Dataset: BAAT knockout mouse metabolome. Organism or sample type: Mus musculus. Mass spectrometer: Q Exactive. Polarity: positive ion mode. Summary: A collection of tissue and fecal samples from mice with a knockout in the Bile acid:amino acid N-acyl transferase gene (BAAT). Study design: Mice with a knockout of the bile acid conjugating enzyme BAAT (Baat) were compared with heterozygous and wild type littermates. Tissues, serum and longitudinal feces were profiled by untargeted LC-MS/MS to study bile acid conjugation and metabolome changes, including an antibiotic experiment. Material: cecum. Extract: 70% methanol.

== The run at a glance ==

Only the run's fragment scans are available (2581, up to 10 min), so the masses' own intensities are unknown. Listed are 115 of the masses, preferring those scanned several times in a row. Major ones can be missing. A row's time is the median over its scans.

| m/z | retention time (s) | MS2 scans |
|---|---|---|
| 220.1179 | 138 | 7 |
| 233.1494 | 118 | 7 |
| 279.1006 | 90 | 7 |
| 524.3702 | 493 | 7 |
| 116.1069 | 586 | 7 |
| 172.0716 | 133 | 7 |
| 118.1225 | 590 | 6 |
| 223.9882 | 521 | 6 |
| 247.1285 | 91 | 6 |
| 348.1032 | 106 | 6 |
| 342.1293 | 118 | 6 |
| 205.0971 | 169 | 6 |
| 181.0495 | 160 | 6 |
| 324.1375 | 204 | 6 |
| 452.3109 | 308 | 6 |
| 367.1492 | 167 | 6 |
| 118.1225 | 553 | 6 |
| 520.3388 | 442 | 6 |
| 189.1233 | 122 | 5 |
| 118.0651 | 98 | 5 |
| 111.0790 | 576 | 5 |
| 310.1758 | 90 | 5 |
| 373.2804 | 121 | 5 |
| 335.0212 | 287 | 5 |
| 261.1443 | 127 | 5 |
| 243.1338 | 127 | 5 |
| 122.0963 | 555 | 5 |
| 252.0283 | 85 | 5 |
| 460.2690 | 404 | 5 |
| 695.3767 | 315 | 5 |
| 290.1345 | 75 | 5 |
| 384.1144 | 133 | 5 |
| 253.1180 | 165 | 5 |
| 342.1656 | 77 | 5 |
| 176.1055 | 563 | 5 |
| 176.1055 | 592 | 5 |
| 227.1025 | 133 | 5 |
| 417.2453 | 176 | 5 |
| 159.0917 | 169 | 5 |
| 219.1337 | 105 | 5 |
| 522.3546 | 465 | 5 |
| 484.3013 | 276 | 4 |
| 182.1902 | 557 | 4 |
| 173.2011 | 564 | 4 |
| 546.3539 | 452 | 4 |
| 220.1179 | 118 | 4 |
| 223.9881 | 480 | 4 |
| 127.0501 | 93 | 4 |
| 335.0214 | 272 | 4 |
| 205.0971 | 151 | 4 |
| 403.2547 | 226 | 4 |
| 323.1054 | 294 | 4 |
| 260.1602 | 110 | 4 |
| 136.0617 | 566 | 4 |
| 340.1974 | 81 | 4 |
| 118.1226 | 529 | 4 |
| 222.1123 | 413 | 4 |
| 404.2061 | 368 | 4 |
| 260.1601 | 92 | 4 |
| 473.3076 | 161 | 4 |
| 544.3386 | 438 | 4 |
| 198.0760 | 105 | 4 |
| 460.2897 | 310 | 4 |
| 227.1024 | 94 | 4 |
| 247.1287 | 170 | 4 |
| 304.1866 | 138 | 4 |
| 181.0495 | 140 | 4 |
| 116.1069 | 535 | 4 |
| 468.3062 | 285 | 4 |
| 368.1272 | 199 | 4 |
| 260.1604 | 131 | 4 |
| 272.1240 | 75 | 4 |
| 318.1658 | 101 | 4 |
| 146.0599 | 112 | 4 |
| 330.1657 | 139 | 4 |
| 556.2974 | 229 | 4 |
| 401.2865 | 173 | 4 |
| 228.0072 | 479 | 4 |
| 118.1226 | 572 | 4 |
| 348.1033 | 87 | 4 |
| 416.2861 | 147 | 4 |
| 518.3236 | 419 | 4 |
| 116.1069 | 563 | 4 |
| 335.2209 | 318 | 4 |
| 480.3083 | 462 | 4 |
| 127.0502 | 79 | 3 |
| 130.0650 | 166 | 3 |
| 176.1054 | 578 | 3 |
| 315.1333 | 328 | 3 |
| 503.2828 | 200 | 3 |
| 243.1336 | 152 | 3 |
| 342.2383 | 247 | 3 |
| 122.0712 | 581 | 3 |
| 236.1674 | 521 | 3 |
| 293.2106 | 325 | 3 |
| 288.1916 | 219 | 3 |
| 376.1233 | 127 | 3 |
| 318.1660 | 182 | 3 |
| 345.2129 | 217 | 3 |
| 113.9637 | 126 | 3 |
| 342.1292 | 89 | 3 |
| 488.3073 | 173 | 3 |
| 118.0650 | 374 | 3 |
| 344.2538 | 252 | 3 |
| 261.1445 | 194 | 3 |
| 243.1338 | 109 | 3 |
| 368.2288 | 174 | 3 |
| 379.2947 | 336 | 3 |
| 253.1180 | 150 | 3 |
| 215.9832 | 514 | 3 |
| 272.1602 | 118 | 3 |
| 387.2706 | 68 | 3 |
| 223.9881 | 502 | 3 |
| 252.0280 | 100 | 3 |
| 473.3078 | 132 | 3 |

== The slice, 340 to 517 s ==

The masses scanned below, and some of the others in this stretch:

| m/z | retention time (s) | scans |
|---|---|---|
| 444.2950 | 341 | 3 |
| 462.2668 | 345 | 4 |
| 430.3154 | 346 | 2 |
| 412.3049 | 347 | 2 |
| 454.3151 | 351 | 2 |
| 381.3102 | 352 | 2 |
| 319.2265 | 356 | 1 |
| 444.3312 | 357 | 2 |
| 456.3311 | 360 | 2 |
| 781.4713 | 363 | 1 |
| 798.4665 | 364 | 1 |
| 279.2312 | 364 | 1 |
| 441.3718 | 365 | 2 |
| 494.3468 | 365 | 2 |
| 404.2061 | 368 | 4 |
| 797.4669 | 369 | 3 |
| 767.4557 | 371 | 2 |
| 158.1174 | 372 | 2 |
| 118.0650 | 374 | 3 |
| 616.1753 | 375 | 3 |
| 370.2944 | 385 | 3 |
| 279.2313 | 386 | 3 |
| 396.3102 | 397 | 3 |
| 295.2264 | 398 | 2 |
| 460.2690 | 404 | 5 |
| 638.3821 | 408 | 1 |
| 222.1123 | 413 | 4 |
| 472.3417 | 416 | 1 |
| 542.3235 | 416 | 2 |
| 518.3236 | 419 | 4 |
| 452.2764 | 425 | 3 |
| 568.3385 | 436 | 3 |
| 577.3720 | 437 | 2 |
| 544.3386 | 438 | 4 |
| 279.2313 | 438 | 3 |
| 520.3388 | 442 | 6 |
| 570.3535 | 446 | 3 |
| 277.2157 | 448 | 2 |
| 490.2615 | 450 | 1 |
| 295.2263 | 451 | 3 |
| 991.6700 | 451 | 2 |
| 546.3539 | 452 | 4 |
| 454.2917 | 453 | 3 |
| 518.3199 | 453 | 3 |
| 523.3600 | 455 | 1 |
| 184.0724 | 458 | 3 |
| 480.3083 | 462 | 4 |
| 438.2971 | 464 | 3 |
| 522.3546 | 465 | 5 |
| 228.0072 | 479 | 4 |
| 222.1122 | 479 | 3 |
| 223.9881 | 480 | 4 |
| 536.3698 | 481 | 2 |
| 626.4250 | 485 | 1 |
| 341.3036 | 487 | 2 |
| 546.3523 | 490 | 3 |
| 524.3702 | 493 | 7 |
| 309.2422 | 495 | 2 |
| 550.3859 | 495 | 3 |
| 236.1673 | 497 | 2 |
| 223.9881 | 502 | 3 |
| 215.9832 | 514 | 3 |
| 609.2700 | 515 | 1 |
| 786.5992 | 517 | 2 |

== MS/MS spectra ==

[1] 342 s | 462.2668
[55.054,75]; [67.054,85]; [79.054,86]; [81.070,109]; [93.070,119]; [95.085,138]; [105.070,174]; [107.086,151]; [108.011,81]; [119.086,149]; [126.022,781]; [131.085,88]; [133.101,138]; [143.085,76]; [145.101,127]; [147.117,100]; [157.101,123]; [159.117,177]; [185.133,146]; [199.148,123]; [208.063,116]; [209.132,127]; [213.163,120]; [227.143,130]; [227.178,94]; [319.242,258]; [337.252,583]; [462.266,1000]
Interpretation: Fragment formulas: 337.252 C24H33O+, 126.022 C2H8NO3S+. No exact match. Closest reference: Taurocholic acid, CC(CCC(=O)NCCS(=O)(=O)O)C1CCC2C3C(O)CC4CC(O)CCC4(C)C3CC(O)C12C ([M+H-2H2O]+ 480.2778), shifted by -18.0106 (-H2O). Ion formula C26H40NO4S+. The link is tentative.

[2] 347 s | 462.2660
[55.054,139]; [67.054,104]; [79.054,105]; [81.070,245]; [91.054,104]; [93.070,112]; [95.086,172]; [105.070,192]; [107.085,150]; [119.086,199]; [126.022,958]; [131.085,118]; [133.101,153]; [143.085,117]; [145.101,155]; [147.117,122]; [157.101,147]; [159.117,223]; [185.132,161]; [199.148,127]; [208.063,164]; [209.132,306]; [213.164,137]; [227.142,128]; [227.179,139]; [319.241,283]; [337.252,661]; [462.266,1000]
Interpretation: Fragments: 337.252 C24H33O+, 319.241 C24H31+, 209.132 C16H17+, 126.022 C2H8NO3S+. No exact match. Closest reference: Taurocholic acid, CC(CCC(=O)NCCS(=O)(=O)O)C1CCC2C3C(O)CC4CC(O)CCC4(C)C3CC(O)C12C ([M+H-2H2O]+ 480.2778), shifted by -18.0106 (-H2O). Ion formula C26H40NO4S+. The link is tentative.

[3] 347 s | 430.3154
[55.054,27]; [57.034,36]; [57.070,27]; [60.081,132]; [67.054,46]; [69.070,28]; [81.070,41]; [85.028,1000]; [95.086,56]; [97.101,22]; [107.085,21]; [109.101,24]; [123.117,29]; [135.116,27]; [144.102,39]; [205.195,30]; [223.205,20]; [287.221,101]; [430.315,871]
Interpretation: Assigned product ions: 85.028 C4H5O2+, 60.081 C3H10N+. CAR 16:1;O2, C23H43NO6, [M+H]+; acylcarnitine by its class-specific fragments.

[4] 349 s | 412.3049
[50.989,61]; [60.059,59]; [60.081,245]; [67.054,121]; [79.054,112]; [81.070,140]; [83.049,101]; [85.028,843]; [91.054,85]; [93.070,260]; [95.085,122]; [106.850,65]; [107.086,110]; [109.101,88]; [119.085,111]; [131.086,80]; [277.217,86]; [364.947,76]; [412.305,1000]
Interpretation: Appears at about the same time as scan 3, and the two masses fit one molecule, C23H43NO6, as [M+H]+ there and [M+H-H2O]+ here. Going by this scan only: Fragments are those of a acylcarnitine. Mass fits CAR 16:2;O, C23H41NO5, as [M+H]+. Only the carbons, unsaturation and extra oxygens of the chain are known.

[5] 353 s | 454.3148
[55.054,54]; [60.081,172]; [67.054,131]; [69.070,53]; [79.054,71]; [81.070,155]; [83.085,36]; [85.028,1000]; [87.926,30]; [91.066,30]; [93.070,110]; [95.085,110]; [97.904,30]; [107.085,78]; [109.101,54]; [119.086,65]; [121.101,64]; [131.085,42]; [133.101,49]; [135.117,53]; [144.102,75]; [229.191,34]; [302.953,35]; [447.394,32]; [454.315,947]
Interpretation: [M+H]+ of CAR 18:3;O2, C25H43NO6 (rule-based lipid annotation).

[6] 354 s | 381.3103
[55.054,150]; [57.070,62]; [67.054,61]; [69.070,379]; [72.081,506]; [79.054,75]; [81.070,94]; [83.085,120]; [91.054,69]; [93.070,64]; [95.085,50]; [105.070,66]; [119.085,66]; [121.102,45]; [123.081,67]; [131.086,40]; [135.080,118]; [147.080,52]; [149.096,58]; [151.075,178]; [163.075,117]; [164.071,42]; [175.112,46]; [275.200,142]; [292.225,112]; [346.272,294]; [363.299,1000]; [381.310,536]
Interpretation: Tentative composition C22H41N2O3+. Confidence 0.56.

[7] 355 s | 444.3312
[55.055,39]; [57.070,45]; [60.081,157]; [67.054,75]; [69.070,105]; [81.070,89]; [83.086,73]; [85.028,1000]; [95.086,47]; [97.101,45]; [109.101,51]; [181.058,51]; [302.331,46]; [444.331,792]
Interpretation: Level 3: CAR 17:1;O2 | C24H45NO6 | [M+H]+. The places of the oxygens and of any double bond are not determined.

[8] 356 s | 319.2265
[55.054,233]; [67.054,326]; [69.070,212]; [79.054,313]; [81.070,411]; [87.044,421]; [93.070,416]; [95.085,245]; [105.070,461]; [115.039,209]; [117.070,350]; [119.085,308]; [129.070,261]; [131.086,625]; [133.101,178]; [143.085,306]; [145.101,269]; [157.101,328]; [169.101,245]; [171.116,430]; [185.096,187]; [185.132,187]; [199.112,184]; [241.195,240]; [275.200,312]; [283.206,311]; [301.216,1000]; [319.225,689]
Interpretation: Fragments: 301.216 C20H29O2+, 131.086 C10H11+. The ion is C20H31O3+. Confidence 1.00.
Possible structures for C20H32O4 [M+H-H2O]+ (probability): CCCCCC(O)C=CC1CCC(O)C1CC#CCCCC(=O)O (0.25) | CCCCCCC(O)C=CC1CCC(O)C1CC#CCCC(=O)O (0.07) | something else (0.68)

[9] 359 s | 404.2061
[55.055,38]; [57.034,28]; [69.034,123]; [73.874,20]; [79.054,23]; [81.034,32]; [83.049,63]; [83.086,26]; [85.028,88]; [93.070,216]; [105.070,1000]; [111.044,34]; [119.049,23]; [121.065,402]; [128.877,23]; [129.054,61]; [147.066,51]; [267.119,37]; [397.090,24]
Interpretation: Likely formula C22H26O6 ([M+NH4]+, ion C22H30NO6+). Confidence 0.97.
Possible structures for C22H26O6 [M+NH4]+ (probability): Cc1ccc(C2OC3COC(c4ccc(C)cc4)OC3C(C(O)CO)O2)cc1 (0.47) | Cc1ccc(C2OCC(C(O)C(O)C3COC(c4ccc(C)cc4)O3)O2)cc1 (0.09) | Cc1ccccc1C1OC2COC(c3ccccc3C)OC2C(C(O)CO)O1 (0.04) | Cc1ccc(C2OCC(C3OC(c4ccc(C)cc4)OC3C(O)CO)O2)cc1 (0.03) | something else (0.37)

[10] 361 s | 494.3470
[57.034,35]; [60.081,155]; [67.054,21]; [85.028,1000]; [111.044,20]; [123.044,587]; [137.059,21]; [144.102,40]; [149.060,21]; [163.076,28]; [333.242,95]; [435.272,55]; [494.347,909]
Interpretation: acylcarnitine; CAR 21:4;O2; C28H47NO6; [M+H]+.

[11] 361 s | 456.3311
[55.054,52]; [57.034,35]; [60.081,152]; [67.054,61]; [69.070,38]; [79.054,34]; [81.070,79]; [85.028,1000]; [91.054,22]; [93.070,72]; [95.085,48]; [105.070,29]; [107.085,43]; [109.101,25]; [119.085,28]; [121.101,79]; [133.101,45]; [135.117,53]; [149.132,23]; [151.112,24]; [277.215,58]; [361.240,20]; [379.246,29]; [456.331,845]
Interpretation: [M+H]+ of CAR 18:2;O2, C25H45NO6 (rule-based lipid annotation). The places of the oxygens and of any double bond are not determined.

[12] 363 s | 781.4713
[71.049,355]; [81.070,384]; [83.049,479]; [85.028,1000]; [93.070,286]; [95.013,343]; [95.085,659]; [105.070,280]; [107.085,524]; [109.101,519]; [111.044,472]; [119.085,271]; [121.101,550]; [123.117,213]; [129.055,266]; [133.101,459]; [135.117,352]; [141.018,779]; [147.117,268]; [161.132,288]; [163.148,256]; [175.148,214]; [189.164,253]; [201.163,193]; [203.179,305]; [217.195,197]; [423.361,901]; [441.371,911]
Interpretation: Fragments: 441.371 C30H49O2+, 423.361 C30H47O+, 141.018 C6H5O4+, 121.101 C9H13+, 95.085 C7H11+, 85.028 C4H5O2+. Likely formula C42H68O13 ([M+H]+, ion C42H69O13+). Confidence 0.90.

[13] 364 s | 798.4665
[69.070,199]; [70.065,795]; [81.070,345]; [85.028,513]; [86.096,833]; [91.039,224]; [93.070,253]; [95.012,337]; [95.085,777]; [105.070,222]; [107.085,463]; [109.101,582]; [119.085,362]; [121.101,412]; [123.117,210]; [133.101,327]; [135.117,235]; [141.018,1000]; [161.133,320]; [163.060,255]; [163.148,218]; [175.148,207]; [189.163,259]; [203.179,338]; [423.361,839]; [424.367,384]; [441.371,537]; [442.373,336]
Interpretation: Small ions: 109.101 C8H13+, 95.085 C7H11+, 86.096 C5H12N+, 85.028 C4H5O2+, 70.065 C4H8N+.

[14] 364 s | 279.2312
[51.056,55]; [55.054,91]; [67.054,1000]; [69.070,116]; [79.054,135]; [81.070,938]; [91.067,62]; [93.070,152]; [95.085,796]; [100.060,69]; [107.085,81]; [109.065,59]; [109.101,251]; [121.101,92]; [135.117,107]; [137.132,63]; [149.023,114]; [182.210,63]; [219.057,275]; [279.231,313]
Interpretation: Assigned ions: 109.101 C8H13+, 95.085 C7H11+, 93.070 C7H9+, 81.070 C6H9+, 79.054 C6H7+, 67.054 C5H7+. The ion is C18H31O2+. Confidence 1.00. Likely class: Fatty Acyls.

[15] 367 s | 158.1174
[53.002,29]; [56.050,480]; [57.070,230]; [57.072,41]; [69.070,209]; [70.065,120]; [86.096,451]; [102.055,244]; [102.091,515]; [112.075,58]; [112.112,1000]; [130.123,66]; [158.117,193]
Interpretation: Likely formula C8H15NO2 ([M+H]+, ion C8H16NO2+). Confidence 0.85.
Possible structures for C8H15NO2 [M+H]+ (probability): 2-(ethenylamino)-4-methylpentanoic acid, C=CNC(CC(C)C)C(=O)O (0.13) | 2-methyl-4-(2-methylpropyl)-1,3-oxazolidin-5-one, CC(C)CC1NC(C)OC1=O (0.04) | something else (0.83)

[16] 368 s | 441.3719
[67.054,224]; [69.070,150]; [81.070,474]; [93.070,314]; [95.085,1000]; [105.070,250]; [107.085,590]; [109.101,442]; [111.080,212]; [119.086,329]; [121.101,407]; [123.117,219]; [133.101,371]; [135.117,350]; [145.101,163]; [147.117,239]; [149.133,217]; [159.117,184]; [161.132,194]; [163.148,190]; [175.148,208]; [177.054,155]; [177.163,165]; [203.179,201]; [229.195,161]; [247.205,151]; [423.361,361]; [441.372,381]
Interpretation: Peaks explained: 109.101 C8H13+, 107.085 C8H11+, 95.085 C7H11+, 81.070 C6H9+. The ion is C30H49O2+. Confidence 1.00. Likely class: Prenol lipids.

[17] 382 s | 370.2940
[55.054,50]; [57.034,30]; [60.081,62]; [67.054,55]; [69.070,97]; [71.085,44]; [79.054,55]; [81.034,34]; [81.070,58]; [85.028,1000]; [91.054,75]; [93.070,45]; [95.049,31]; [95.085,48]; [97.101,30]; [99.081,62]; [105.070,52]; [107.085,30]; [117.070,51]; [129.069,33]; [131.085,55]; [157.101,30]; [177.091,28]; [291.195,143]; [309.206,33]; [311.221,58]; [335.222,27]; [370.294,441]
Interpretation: acylcarnitine; CAR 14:1; C21H39NO4; [M+H]+. Double-bond position and branching are not determined.

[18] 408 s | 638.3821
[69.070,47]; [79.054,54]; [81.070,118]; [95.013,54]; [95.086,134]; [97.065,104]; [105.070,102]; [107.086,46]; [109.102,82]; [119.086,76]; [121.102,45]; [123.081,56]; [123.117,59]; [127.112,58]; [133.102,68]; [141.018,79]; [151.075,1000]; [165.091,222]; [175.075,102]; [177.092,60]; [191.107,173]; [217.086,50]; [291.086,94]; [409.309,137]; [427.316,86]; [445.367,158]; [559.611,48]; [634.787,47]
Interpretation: Small ions: 109.102 C8H13+, 105.070 C8H9+, 97.065 C6H9O+, 95.086 C7H11+, 81.070 C6H9+.

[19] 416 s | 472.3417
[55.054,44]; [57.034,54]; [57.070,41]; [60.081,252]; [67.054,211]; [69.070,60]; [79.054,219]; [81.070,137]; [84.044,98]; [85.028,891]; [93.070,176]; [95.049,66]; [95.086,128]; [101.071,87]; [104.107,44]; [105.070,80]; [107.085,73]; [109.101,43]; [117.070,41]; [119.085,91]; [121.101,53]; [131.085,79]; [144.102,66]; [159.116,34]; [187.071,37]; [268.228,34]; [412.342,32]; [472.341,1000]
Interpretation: The ion is C29H46NO4+. Confidence 1.00. Likely class: Fatty Acyls.

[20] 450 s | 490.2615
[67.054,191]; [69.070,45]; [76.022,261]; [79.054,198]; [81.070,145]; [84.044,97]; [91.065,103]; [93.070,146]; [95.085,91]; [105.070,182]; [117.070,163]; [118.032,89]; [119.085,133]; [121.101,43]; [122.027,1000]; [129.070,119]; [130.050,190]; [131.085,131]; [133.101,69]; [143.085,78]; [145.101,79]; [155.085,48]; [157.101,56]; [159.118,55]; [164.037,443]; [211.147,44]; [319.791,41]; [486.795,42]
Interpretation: Small ions: 130.050 C5H8NO3+, 117.070 C9H9+, 105.070 C8H9+, 79.054 C6H7+, 67.054 C5H7+. Formula candidates: C27H40NO5S+, score 0.78.

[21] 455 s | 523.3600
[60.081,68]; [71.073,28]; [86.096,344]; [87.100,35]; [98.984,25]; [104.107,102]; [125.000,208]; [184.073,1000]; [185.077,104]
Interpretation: The ion is C26H53NO7P+. What was isolated is the M+1 isotope of that ion. Confidence 0.90.

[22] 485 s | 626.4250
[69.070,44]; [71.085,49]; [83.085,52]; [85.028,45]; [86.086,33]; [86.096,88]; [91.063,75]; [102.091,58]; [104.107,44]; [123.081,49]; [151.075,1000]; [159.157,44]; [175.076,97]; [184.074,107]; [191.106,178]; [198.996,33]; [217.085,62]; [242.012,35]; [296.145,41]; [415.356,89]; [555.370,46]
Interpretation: Likely formula C34H56O9 ([M+NH4]+, ion C34H60NO9+). Confidence 0.89. Likely class: Prenol lipids.

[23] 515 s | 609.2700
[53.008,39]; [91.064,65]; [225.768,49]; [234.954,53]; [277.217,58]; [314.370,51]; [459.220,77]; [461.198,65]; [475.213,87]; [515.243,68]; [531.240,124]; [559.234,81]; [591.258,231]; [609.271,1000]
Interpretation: Tentative composition C35H37N4O6+. Confidence 0.76. Likely class: Tetrapyrroles and derivatives.

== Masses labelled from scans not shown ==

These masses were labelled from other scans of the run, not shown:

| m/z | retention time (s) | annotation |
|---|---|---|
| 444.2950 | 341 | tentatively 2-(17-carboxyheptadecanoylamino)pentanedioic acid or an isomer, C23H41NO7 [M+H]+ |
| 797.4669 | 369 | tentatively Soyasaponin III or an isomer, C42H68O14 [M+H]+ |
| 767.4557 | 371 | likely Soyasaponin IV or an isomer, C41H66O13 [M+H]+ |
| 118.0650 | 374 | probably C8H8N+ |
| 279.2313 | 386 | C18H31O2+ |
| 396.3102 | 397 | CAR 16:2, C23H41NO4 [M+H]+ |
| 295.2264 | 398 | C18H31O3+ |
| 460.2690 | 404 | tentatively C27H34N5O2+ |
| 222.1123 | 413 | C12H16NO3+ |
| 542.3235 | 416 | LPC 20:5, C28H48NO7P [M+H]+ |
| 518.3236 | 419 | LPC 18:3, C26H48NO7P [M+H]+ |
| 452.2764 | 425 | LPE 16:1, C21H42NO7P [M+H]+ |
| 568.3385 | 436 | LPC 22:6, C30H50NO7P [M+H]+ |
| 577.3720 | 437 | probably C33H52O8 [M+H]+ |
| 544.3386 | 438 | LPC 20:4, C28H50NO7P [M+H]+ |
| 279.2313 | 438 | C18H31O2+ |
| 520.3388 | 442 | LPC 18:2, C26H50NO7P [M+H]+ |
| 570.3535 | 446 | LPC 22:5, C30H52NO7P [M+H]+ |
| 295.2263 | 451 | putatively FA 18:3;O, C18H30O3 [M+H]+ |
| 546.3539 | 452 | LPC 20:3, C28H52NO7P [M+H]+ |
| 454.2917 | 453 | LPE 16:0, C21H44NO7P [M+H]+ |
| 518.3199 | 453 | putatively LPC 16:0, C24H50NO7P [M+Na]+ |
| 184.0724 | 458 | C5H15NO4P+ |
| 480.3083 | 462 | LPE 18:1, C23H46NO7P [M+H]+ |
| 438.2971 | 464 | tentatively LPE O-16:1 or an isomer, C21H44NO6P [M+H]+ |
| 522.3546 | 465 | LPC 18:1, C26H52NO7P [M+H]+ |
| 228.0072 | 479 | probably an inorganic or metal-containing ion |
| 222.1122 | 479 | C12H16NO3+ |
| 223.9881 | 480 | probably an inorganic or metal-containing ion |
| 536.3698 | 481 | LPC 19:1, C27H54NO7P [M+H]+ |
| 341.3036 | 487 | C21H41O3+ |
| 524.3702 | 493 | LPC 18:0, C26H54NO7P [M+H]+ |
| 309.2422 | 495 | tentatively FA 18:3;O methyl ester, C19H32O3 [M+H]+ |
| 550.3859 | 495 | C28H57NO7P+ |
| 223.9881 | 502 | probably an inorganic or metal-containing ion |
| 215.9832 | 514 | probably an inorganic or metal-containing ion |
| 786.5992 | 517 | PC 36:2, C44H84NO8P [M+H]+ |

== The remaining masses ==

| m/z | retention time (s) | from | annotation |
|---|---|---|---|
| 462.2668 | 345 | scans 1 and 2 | C26H40NO4S+ |
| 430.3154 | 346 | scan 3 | CAR 16:1;O2, C23H43NO6 [M+H]+ |
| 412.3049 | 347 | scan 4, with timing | CAR 16:2;O, C23H41NO5 [M+H]+, though it may just be [M+H-H2O]+ of the molecule that gives 430.3154 (CAR 16:1;O2) |
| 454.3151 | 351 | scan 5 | CAR 18:3;O2, C25H43NO6 [M+H]+ |
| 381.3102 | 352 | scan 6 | tentatively C22H41N2O3+ |
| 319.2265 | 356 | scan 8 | C20H31O3+ |
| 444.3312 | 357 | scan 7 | CAR 17:1;O2, C24H45NO6 [M+H]+ |
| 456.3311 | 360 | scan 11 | CAR 18:2;O2, C25H45NO6 [M+H]+ |
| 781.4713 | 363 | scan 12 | probably C42H68O13 [M+H]+ |
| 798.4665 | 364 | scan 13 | unknown |
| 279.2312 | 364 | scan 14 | C18H31O2+ |
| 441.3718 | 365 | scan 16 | C30H49O2+ |
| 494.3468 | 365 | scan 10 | CAR 21:4;O2, C28H47NO6 [M+H]+ |
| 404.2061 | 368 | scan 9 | probably C22H26O6 [M+NH4]+ |
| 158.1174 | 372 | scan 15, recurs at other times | probably C8H15NO2 [M+H]+ (perhaps background, or a peak's tail) |
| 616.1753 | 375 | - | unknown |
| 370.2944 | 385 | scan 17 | CAR 14:1, C21H39NO4 [M+H]+ |
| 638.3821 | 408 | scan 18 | unknown |
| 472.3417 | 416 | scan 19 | C29H46NO4+ |
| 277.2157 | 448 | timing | probably [M+H-H2O]+ of the molecule that gives 295.2263 (putatively FA 18:3;O) |
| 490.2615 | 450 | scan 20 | unknown |
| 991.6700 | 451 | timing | probably [2M+H]+ of the molecule that gives 518.3199 (putatively LPC 16:0) |
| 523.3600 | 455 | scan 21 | perhaps an isotope peak of C26H53NO7P+ |
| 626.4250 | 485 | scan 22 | probably C34H56O9 [M+NH4]+ |
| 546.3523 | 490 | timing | probably [M+Na]+ of the molecule that gives 524.3702 (LPC 18:0) |
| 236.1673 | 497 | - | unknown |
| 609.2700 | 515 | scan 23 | tentatively C35H37N4O6+ |

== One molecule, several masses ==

- At 451 s, 2 masses probably come from one molecule, putatively FA 18:3;O (C18H30O3): 295.2263 [M+H]+ and 277.2157 [M+H-H2O]+.
- At 453 s, 2 masses probably come from one molecule, putatively LPC 16:0 (C24H50NO7P): 518.3199 [M+Na]+ and 991.6700 [2M+H]+.
- At 493 s, 2 masses probably come from one molecule, LPC 18:0 (C26H54NO7P): 524.3702 [M+H]+ and 546.3523 [M+Na]+.